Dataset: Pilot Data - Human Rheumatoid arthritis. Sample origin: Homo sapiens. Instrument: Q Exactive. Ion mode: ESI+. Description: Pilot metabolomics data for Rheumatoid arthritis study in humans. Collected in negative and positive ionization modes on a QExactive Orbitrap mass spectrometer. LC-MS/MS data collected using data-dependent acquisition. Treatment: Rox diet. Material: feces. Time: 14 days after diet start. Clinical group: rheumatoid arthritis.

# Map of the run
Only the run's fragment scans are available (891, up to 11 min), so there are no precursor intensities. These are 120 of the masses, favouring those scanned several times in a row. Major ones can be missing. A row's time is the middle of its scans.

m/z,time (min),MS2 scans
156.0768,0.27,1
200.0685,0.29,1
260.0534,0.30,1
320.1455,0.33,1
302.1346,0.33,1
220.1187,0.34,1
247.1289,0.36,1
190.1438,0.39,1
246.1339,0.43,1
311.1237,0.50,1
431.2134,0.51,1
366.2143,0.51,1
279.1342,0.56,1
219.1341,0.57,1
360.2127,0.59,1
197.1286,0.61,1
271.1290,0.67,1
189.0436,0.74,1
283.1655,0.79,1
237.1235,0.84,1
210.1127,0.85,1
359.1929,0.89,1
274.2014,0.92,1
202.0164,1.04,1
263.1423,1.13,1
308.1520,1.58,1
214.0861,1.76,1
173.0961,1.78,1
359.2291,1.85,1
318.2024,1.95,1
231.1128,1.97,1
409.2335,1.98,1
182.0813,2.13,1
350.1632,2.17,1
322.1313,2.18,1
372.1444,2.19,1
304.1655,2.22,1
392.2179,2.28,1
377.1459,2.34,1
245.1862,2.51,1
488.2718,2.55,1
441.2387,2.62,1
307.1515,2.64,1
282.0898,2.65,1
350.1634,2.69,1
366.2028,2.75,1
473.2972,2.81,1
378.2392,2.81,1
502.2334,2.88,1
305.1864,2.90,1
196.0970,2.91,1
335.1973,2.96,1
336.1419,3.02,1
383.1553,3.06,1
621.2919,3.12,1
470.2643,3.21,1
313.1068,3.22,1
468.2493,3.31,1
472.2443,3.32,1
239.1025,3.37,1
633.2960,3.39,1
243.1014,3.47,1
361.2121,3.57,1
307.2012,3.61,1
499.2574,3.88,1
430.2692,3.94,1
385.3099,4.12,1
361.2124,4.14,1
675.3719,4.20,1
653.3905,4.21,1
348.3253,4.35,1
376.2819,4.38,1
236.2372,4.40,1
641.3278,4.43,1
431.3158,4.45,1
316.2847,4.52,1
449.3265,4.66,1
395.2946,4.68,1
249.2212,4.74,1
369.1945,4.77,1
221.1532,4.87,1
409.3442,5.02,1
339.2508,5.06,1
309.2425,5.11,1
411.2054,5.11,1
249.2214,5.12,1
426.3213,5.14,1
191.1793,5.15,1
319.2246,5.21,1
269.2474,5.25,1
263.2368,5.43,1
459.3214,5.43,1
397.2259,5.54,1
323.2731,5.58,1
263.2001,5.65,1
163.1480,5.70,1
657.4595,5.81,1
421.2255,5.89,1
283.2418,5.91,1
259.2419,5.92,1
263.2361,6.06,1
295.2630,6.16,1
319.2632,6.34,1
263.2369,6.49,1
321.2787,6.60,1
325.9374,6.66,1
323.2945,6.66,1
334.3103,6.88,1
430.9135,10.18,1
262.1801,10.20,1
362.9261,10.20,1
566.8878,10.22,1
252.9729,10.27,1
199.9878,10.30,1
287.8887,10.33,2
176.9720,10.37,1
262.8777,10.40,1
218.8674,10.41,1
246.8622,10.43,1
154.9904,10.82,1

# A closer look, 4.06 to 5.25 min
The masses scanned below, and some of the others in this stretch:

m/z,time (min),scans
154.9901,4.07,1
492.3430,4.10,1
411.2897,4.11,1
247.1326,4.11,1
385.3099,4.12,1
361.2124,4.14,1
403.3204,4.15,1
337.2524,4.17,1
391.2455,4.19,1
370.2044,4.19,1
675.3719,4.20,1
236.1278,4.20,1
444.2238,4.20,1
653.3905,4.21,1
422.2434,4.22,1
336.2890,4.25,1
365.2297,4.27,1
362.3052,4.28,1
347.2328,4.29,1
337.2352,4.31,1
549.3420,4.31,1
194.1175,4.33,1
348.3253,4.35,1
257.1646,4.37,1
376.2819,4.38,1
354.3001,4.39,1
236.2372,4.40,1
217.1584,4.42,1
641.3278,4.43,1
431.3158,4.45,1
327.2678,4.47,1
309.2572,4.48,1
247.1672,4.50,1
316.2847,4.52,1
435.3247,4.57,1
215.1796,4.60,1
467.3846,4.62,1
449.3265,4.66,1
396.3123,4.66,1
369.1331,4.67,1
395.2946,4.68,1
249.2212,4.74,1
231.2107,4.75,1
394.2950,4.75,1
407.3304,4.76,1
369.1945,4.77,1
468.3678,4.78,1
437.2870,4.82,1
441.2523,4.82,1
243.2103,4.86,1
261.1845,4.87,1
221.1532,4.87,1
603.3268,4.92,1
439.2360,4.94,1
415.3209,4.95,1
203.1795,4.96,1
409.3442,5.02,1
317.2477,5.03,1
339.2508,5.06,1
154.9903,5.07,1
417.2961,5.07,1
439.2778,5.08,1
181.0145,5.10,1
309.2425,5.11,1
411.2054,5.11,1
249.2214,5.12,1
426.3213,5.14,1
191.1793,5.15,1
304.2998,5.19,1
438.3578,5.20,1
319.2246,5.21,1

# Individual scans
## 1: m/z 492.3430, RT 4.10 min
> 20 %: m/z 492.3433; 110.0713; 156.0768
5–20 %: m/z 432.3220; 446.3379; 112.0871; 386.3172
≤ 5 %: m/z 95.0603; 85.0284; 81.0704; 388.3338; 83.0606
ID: Composition C27H46N3O5+; not identified further.
Peak assignments: 81.0704 = C6H9+ | 85.0284 = C4H5O2+ | 95.0603 = C5H7N2+ | 110.0713 = C5H8N3+ | 112.0871 = C5H10N3+ | 156.0768 = C6H10N3O2+ | 386.3172 = C24H40N3O+ | 432.3220 = C25H42N3O3+ loss of C2H4O2 | 446.3379 = C26H44N3O3+ loss of CH2O2 | 492.3433 = C27H46N3O5+ precursor

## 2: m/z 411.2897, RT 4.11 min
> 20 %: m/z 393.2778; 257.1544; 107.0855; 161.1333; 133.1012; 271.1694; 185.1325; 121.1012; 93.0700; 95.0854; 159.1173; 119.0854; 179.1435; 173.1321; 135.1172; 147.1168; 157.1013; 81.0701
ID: Composition C27H39O3+; not identified further.
Peak assignments: 81.0701 = C6H9+ | 93.0700 = C7H9+ | 95.0854 = C7H11+ | 107.0855 = C8H11+ | 119.0854 = C9H11+ | 121.1012 = C9H13+ | 133.1012 = C10H13+ | 135.1172 = C10H15+ | 147.1168 = C11H15+ | 157.1013 = C12H13+ | 159.1173 = C12H15+ | 161.1333 = C12H17+ | 173.1321 = C13H17+ | 179.1435 = C12H19O+ | 185.1325 = C14H17+ | 257.1544 = C17H21O2+ | 271.1694 = C18H23O2+ | 393.2778 = C27H37O2+ loss of H2O

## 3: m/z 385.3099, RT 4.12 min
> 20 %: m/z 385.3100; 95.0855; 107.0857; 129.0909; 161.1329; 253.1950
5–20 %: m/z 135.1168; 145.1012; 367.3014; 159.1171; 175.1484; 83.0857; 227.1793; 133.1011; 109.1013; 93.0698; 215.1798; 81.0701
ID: Composition C26H41O2+; not identified further. Likely class: Steroids and steroid derivatives.
Peak assignments: 81.0701 = C6H9+ | 83.0857 = C6H11+ | 93.0698 = C7H9+ | 95.0855 = C7H11+ | 107.0857 = C8H11+ | 109.1013 = C8H13+ | 129.0909 = C7H13O2+ | 133.1011 = C10H13+ | 135.1168 = C10H15+ | 145.1012 = C11H13+ | 159.1171 = C12H15+ | 161.1329 = C12H17+ | 175.1484 = C13H19+ | 215.1798 = C16H23+ | 227.1793 = C17H23+ | 253.1950 = C19H25+ | 385.3100 = C26H41O2+ precursor

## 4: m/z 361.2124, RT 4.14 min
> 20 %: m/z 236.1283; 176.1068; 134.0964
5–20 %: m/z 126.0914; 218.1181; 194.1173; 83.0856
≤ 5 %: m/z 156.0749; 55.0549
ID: C20H29N2O4+ fits the precursor's mass; [M+H]+ of C20H28N2O4. Structure not assigned.
Peak assignments: 55.0549 = C4H7+ | 83.0856 = C6H11+ | 126.0914 = C7H12NO+ | 134.0964 = C9H12N+ | 176.1068 = C11H14NO+ | 194.1173 = C11H16NO2+ | 218.1181 = C13H16NO2+ | 236.1283 = C13H18NO3+

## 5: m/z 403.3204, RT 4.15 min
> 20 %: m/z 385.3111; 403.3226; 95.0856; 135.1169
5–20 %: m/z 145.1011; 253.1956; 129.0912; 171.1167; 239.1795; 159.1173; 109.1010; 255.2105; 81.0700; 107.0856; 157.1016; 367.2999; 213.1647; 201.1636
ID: Composition C26H43O3+; not identified further.
Peak assignments: 81.0700 = C6H9+ | 95.0856 = C7H11+ | 107.0856 = C8H11+ | 109.1010 = C8H13+ | 129.0912 = C7H13O2+ | 135.1169 = C10H15+ | 145.1011 = C11H13+ | 157.1016 = C12H13+ | 159.1173 = C12H15+ | 171.1167 = C13H15+ | 201.1636 = C15H21+ | 213.1647 = C16H21+ | 255.2105 = C19H27+ | 367.2999 = C26H39O+ loss of 2 H2O | 385.3111 = C26H41O2+ loss of H2O | 403.3226 = C26H43O3+ precursor

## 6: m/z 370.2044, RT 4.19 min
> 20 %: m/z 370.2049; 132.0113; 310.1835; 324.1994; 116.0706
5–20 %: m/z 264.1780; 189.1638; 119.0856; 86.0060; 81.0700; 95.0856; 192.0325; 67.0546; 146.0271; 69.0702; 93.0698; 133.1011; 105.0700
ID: Likely formula C19H31NO4S ([M+H]+, ion C19H32NO4S+). Likely class: Carboxylic acids and derivatives.
Peak assignments: 67.0546 = C5H7+ | 69.0702 = C5H9+ | 81.0700 = C6H9+ | 86.0060 = C3H4NS+ | 93.0698 = C7H9+ | 95.0856 = C7H11+ | 105.0700 = C8H9+ | 116.0706 = C5H10NO2+ | 119.0856 = C9H11+ | 132.0113 = C4H6NO2S+ | 133.1011 = C10H13+ | 146.0271 = C5H8NO2S+ | 189.1638 = C14H21+ | 192.0325 = C6H10NO4S+ | 264.1780 = C16H26NS+ | 310.1835 = C17H28NO2S+ loss of C2H4O2 | 324.1994 = C18H30NO2S+ loss of CH2O2 | 370.2049 = C19H32NO4S+ precursor

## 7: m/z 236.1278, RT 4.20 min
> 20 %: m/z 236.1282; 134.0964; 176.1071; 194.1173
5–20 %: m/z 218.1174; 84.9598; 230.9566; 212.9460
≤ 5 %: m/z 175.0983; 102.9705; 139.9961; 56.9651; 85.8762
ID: Likely formula C13H17NO3 ([M+H]+, ion C13H18NO3+).
Peak assignments: 134.0964 = C9H12N+ | 176.1071 = C11H14NO+ loss of C2H4O2 | 194.1173 = C11H16NO2+ loss of C2H2O | 218.1174 = C13H16NO2+ loss of H2O | 236.1282 = C13H18NO3+ precursor

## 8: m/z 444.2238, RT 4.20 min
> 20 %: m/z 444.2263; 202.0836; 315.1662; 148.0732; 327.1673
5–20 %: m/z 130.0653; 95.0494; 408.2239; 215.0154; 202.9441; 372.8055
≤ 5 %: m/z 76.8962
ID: Ion formula probably C25H31N3NaO3+.
Peak assignments: 95.0494 = C6H7O+ | 130.0653 = C9H8N+ | 148.0732 = C7H11NNaO+ | 202.0836 = C10H13NNaO2+ | 327.1673 = C17H24N2NaO3+ | 444.2263 = C25H31N3NaO3+ precursor

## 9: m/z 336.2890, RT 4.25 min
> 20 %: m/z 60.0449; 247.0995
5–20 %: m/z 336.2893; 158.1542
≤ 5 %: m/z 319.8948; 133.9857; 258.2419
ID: Composition C21H38NO2+; not identified further.
Peak assignments: 60.0449 = C2H6NO+ | 158.1542 = C9H20NO+ | 336.2893 = C21H38NO2+ precursor

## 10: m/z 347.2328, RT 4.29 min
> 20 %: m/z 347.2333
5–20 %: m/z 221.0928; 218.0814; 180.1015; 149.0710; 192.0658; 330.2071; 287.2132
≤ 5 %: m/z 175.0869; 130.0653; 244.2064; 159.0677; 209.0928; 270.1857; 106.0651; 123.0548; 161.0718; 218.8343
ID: Likely formula C20H30N2O3 ([M+H]+, ion C20H31N2O3+).
Peak assignments: 106.0651 = C7H8N+ | 123.0548 = C6H7N2O+ | 130.0653 = C9H8N+ | 149.0710 = C8H9N2O+ | 159.0677 = C10H9NO+• | 161.0718 = C9H9N2O+ | 175.0869 = C10H11N2O+ | 180.1015 = C10H14NO2+ | 192.0658 = C10H10NO3+ | 209.0928 = C10H13N2O3+ | 218.0814 = C12H12NO3+ | 221.0928 = C11H13N2O3+ | 244.2064 = C17H26N+ | 270.1857 = C18H24NO+ loss of C2H7NO2 | 330.2071 = C20H28NO3+ loss of NH3 | 347.2333 = C20H31N2O3+ precursor

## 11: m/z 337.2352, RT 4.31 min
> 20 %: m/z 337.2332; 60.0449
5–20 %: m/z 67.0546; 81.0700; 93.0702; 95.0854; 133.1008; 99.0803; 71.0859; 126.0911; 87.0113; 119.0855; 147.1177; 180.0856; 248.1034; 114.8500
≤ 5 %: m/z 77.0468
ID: Small ions: 133.1008 C10H13+, 126.0911 C7H12NO+, 119.0855 C9H11+, 99.0803 C6H11O+, 95.0854 C7H11+, 93.0702 C7H9+, 81.0700 C6H9+, 71.0859 C5H11+, 67.0546 C5H7+, 60.0449 C2H6NO+. Formula: undetermined. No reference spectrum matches.

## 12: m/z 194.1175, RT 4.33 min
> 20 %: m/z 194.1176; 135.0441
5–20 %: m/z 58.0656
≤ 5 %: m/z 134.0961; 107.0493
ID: Tentatively (4-carboxyphenyl)methyl-trimethylazanium, C[N+](C)(C)Cc1ccc(C(=O)O)cc1 (C11H16NO2, [M]+).
Peak assignments: 58.0656 = C3H8N+ | 107.0493 = C7H7O+ loss of C4H9NO | 134.0961 = C9H12N+ loss of C2H4O2 | 135.0441 = C8H7O2+ loss of C3H9N | 194.1176 = C11H16NO2+ precursor
Ranked candidates for C11H16NO2 [M]+: (4-carboxyphenyl)methyl-trimethylazanium, C[N+](C)(C)Cc1ccc(C(=O)O)cc1: 0.58 | (3-carboxyphenyl)methyl-trimethylazanium, C[N+](C)(C)Cc1cccc(C(=O)O)c1: 0.06 | other: 0.36

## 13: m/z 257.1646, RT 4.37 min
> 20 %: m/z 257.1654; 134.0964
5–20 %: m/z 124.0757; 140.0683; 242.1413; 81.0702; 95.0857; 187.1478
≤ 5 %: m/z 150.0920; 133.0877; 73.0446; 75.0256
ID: Ion formula probably C16H21N2O+.
Peak assignments: 81.0702 = C6H9+ | 95.0857 = C7H11+ | 124.0757 = C7H10NO+ | 134.0964 = C9H12N+ | 150.0920 = C9H12NO+ | 187.1478 = C14H19+ loss of C2H2N2O | 242.1413 = C15H18N2O+• | 257.1654 = C16H21N2O+ precursor

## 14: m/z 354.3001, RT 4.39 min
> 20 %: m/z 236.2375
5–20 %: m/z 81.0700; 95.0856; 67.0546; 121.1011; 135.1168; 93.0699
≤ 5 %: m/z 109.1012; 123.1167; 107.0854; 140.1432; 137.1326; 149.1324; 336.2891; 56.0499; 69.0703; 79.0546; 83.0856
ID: Likely formula C21H39NO3 ([M+H]+, ion C21H40NO3+).
Peak assignments: 67.0546 = C5H7+ | 81.0700 = C6H9+ | 93.0699 = C7H9+ | 95.0856 = C7H11+ | 107.0854 = C8H11+ | 109.1012 = C8H13+ | 121.1011 = C9H13+ | 123.1167 = C9H15+ | 135.1168 = C10H15+ | 137.1326 = C10H17+ | 140.1432 = C9H18N+ | 236.2375 = C16H30N+

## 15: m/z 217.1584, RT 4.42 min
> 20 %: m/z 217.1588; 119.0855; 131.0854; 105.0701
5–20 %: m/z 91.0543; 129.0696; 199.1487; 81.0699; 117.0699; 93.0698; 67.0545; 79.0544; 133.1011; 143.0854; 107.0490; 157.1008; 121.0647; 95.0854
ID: Composition C15H21O+; not identified further.
Peak assignments: 67.0545 = C5H7+ | 79.0544 = C6H7+ | 81.0699 = C6H9+ | 91.0543 = C7H7+ | 93.0698 = C7H9+ | 95.0854 = C7H11+ | 105.0701 = C8H9+ | 107.0490 = C7H7O+ | 117.0699 = C9H9+ | 119.0855 = C9H11+ loss of C6H10O | 121.0647 = C8H9O+ loss of C7H12 | 129.0696 = C10H9+ loss of C5H12O | 131.0854 = C10H11+ loss of C5H10O | 133.1011 = C10H13+ loss of C5H8O | 143.0854 = C11H11+ loss of C4H10O | 157.1008 = C12H13+ loss of C3H8O | 199.1487 = C15H19+ loss of H2O | 217.1588 = C15H21O+ precursor

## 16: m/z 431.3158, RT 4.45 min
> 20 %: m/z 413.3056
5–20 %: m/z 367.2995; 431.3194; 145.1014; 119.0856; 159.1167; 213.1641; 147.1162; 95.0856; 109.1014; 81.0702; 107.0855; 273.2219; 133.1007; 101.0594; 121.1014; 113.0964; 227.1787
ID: Composition C27H43O4+; not identified further. Likely class: Steroids and steroid derivatives.
Peak assignments: 81.0702 = C6H9+ | 95.0856 = C7H11+ | 101.0594 = C5H9O2+ | 107.0855 = C8H11+ | 109.1014 = C8H13+ | 113.0964 = C7H13O+ | 119.0856 = C9H11+ | 121.1014 = C9H13+ | 133.1007 = C10H13+ | 145.1014 = C11H13+ | 147.1162 = C11H15+ | 159.1167 = C12H15+ | 213.1641 = C16H21+ | 227.1787 = C17H23+ | 273.2219 = C19H29O+ | 367.2995 = C26H39O+ loss of CH2O2 + H2O | 413.3056 = C27H41O3+ loss of H2O | 431.3194 = C27H43O4+ precursor

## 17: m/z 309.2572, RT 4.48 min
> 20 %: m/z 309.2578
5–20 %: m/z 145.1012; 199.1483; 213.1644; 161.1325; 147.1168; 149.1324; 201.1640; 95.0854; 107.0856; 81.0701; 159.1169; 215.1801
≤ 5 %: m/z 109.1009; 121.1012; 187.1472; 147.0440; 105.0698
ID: Composition C23H33+; not identified further. This ion alone may not settle the call.
Peak assignments: 81.0701 = C6H9+ | 95.0854 = C7H11+ | 105.0698 = C8H9+ | 107.0856 = C8H11+ | 109.1009 = C8H13+ | 121.1012 = C9H13+ | 145.1012 = C11H13+ | 147.1168 = C11H15+ | 149.1324 = C11H17+ | 159.1169 = C12H15+ | 161.1325 = C12H17+ | 199.1483 = C15H19+ | 201.1640 = C15H21+ | 213.1644 = C16H21+ loss of C7H12 | 215.1801 = C16H23+ loss of C7H10 | 309.2578 = C23H33+ precursor

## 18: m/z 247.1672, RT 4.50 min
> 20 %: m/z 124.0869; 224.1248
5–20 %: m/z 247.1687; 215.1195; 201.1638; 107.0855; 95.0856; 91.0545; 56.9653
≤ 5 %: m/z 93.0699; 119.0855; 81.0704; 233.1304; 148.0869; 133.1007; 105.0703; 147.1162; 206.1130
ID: Possibly a dimer of the ion at 124.0869. Small ions: 124.0869 C6H10N3+, 107.0855 C8H11+, 95.0856 C7H11+. Formula: undetermined. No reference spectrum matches.

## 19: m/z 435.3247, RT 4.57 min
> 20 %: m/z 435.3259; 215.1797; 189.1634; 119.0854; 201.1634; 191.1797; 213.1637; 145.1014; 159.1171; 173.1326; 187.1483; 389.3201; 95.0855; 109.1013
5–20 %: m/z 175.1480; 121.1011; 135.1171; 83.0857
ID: Composition C30H43O2+; not identified further.
Peak assignments: 83.0857 = C6H11+ | 95.0855 = C7H11+ | 109.1013 = C8H13+ | 119.0854 = C9H11+ | 121.1011 = C9H13+ | 135.1171 = C10H15+ | 145.1014 = C11H13+ | 159.1171 = C12H15+ | 173.1326 = C13H17+ | 175.1480 = C13H19+ | 187.1483 = C14H19+ | 189.1634 = C14H21+ | 191.1797 = C14H23+ | 201.1634 = C15H21+ | 213.1637 = C16H21+ | 215.1797 = C16H23+ | 389.3201 = C29H41+ loss of CH2O2 | 435.3259 = C30H43O2+ precursor

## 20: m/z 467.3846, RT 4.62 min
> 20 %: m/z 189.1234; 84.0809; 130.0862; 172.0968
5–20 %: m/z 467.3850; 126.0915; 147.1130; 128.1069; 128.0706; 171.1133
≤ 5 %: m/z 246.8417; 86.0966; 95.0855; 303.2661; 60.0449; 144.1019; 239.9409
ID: Likely formula C27H50N2O4 ([M+H]+, ion C27H51N2O4+). Likely class: Carboxylic acids and derivatives.
Peak assignments: 84.0809 = C5H10N+ | 86.0966 = C5H12N+ | 95.0855 = C7H11+ | 126.0915 = C7H12NO+ | 128.0706 = C6H10NO2+ | 128.1069 = C7H14NO+ | 130.0862 = C6H12NO2+ | 147.1130 = C6H15N2O2+ | 171.1133 = C8H15N2O2+ | 172.0968 = C8H14NO3+ | 189.1234 = C8H17N2O3+ | 467.3850 = C27H51N2O4+ precursor

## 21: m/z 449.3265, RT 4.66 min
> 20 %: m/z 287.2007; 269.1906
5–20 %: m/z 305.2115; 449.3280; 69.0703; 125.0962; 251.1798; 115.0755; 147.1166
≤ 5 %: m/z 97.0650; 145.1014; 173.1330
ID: Composition C27H45O5+; not identified further.
Peak assignments: 69.0703 = C5H9+ | 97.0650 = C6H9O+ | 115.0755 = C6H11O2+ | 125.0962 = C8H13O+ | 145.1014 = C11H13+ | 147.1166 = C11H15+ | 287.2007 = C19H27O2+ | 305.2115 = C19H29O3+ | 449.3280 = C27H45O5+ precursor

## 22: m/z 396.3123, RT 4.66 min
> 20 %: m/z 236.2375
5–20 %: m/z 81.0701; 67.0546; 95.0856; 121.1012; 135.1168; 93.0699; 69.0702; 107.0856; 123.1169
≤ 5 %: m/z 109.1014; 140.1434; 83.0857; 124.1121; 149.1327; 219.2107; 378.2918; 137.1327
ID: Composition C23H42NO4+; not identified further. Likely class: Fatty Acyls.
Peak assignments: 67.0546 = C5H7+ | 69.0702 = C5H9+ | 81.0701 = C6H9+ | 93.0699 = C7H9+ | 95.0856 = C7H11+ | 107.0856 = C8H11+ | 109.1014 = C8H13+ | 121.1012 = C9H13+ | 123.1169 = C9H15+ | 135.1168 = C10H15+ | 140.1434 = C9H18N+ | 236.2375 = C16H30N+

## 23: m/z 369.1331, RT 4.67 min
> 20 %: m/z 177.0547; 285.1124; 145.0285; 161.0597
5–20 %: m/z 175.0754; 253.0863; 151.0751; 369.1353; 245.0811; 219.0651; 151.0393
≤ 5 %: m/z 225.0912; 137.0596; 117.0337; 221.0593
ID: curcumin, C21H20O6, [M+H]+, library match (level 2). SMILES c1(C=CC(=O)CC(=O)C=Cc2ccc(O)c(OC)c2)ccc(O)c(OC)c1 Ambiguous: COc1ccc(C=CC(=O)CC(=O)C=Cc2cccc(O)c2OC)cc1O fits too.
Peak assignments: 117.0337 = C8H5O+ | 137.0596 = C8H9O2+ | 145.0285 = C9H5O2+ | 151.0393 = C8H7O3+ | 151.0751 = C9H11O2+ | 161.0597 = C10H9O2+ | 175.0754 = C11H11O2+ | 177.0547 = C10H9O3+ | 219.0651 = C12H11O4+ | 221.0593 = C15H9O2+ | 225.0912 = C15H13O2+ | 245.0811 = C14H13O4+ | 253.0863 = C16H13O3+ | 285.1124 = C17H17O4+ loss of C4H4O2 | 369.1353 = C21H21O6+ precursor

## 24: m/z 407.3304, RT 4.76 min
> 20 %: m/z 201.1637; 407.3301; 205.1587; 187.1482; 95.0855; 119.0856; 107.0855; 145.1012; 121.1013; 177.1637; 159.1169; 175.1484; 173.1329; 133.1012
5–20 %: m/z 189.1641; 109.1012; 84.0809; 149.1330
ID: Small ions: 173.1329 C13H17+, 159.1169 C12H15+, 149.1330 C11H17+, 145.1012 C11H13+, 133.1012 C10H13+, 121.1013 C9H13+, 119.0856 C9H11+, 109.1012 C8H13+, 107.0855 C8H11+, 95.0855 C7H11+, 84.0809 C5H10N+. Formula: undetermined. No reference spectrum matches.

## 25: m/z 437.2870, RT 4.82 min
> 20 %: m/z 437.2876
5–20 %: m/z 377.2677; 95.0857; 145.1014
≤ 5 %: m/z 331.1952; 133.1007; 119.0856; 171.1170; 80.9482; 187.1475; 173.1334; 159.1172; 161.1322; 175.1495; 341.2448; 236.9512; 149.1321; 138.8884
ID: Small ions: 171.1170 C13H15+, 161.1322 C12H17+, 159.1172 C12H15+, 149.1321 C11H17+, 145.1014 C11H13+, 133.1007 C10H13+, 119.0856 C9H11+, 95.0857 C7H11+. Candidate ion formulas, none certain: C23H42NaO6+ 0.12. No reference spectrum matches.

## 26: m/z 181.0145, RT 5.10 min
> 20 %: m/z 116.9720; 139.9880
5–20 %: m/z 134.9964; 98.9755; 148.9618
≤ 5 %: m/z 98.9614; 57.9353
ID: Reads as inorganic or metal-containing ion.

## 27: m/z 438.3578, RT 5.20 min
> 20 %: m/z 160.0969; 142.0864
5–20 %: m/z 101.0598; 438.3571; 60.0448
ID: Likely formula C26H47NO4 ([M+H]+, ion C26H48NO4+).
Peak assignments: 60.0448 = C2H6NO+ | 101.0598 = C5H9O2+ | 142.0864 = C7H12NO2+ | 160.0969 = C7H14NO3+ | 438.3571 = C26H48NO4+ precursor

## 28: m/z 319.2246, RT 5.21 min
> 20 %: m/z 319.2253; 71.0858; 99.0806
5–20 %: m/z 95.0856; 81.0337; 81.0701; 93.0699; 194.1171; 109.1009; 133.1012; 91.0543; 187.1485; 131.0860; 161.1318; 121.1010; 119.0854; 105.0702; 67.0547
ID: Ion formula probably C18H32NaO3+. This scan alone may not settle the call.
Peak assignments: 67.0547 = C5H7+ | 71.0858 = C5H11+ | 81.0337 = C5H5O+ | 81.0701 = C6H9+ | 91.0543 = C7H7+ | 93.0699 = C7H9+ | 95.0856 = C7H11+ | 99.0806 = C6H11O+ | 105.0702 = C8H9+ | 109.1009 = C8H13+ | 119.0854 = C9H11+ | 121.1010 = C9H13+ | 131.0860 = C10H11+ | 133.1012 = C10H13+ | 161.1318 = C12H17+ | 319.2253 = C18H32NaO3+ precursor

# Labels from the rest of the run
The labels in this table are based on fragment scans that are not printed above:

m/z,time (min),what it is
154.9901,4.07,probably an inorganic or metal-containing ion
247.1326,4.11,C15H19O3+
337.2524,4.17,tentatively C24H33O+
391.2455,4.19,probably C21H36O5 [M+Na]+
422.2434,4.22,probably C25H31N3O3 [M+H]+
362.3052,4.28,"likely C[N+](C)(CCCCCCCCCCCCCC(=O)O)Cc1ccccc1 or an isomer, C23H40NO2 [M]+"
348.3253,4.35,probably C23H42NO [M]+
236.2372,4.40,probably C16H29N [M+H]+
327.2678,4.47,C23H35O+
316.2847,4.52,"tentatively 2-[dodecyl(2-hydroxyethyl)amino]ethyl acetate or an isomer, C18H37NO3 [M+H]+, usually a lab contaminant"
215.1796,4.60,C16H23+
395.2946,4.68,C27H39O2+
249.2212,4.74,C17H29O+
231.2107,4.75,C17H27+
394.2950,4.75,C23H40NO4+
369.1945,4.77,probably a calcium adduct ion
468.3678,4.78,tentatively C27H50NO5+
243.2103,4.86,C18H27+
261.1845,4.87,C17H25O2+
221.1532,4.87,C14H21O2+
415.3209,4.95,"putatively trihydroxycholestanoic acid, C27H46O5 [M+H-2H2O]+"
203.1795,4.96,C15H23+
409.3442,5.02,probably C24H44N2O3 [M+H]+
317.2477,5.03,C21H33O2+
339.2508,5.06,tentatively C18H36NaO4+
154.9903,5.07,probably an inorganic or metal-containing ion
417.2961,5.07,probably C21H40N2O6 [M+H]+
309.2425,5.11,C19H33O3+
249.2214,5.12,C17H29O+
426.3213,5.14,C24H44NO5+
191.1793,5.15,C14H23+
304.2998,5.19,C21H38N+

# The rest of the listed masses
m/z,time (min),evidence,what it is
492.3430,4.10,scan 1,C27H46N3O5+
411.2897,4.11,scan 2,C27H39O3+
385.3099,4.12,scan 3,C26H41O2+
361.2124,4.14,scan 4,probably C20H28N2O4 [M+H]+
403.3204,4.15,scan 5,C26H43O3+
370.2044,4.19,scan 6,probably C19H31NO4S [M+H]+
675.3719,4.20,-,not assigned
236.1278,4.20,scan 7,probably C13H17NO3 [M+H]+
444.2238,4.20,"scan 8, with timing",probably [M+Na]+ of the molecule that gives 422.2434 (C25H31N3O3)
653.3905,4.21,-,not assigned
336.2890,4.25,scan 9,C21H38NO2+
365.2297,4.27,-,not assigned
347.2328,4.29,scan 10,probably C20H30N2O3 [M+H]+
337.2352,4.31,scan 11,not assigned
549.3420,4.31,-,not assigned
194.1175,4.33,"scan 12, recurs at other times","tentatively (4-carboxyphenyl)methyl-trimethylazanium, C11H16NO2 [M]+, usually a lab contaminant (perhaps background, or a peak's tail)"
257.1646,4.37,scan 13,tentatively C16H21N2O+
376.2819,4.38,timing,probably [M+Na]+ of the molecule that gives 354.3001 (C21H39NO3)
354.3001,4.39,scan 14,probably C21H39NO3 [M+H]+
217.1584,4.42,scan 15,C15H21O+
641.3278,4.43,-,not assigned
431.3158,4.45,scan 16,C27H43O4+
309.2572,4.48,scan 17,probably C23H33+
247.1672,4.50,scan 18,not assigned
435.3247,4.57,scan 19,C30H43O2+
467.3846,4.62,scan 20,probably C27H50N2O4 [M+H]+
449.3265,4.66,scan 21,C27H45O5+
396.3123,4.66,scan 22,C23H42NO4+
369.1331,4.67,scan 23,"putatively curcumin or an isomer, C21H20O6 [M+H]+"
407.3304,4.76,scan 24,not assigned
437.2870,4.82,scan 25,not assigned
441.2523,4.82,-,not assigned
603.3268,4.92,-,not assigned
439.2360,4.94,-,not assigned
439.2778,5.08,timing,probably [M+Na]+ of the molecule that gives 417.2961 (C21H40N2O6)
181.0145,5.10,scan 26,probably an inorganic or metal-containing ion
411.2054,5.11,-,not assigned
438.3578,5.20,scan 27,probably C26H47NO4 [M+H]+
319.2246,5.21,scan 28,tentatively C18H32NaO3+

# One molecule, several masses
- At 4.22 min, 2 masses probably come from one molecule, C25H31N3O3: 422.2434 [M+H]+ and 444.2238 [M+Na]+.
- At 4.39 min, 2 masses probably come from one molecule, C21H39NO3: 354.3001 [M+H]+ and 376.2819 [M+Na]+.
- At 5.07 min, 2 masses probably come from one molecule, C21H40N2O6: 417.2961 [M+H]+ and 439.2778 [M+Na]+.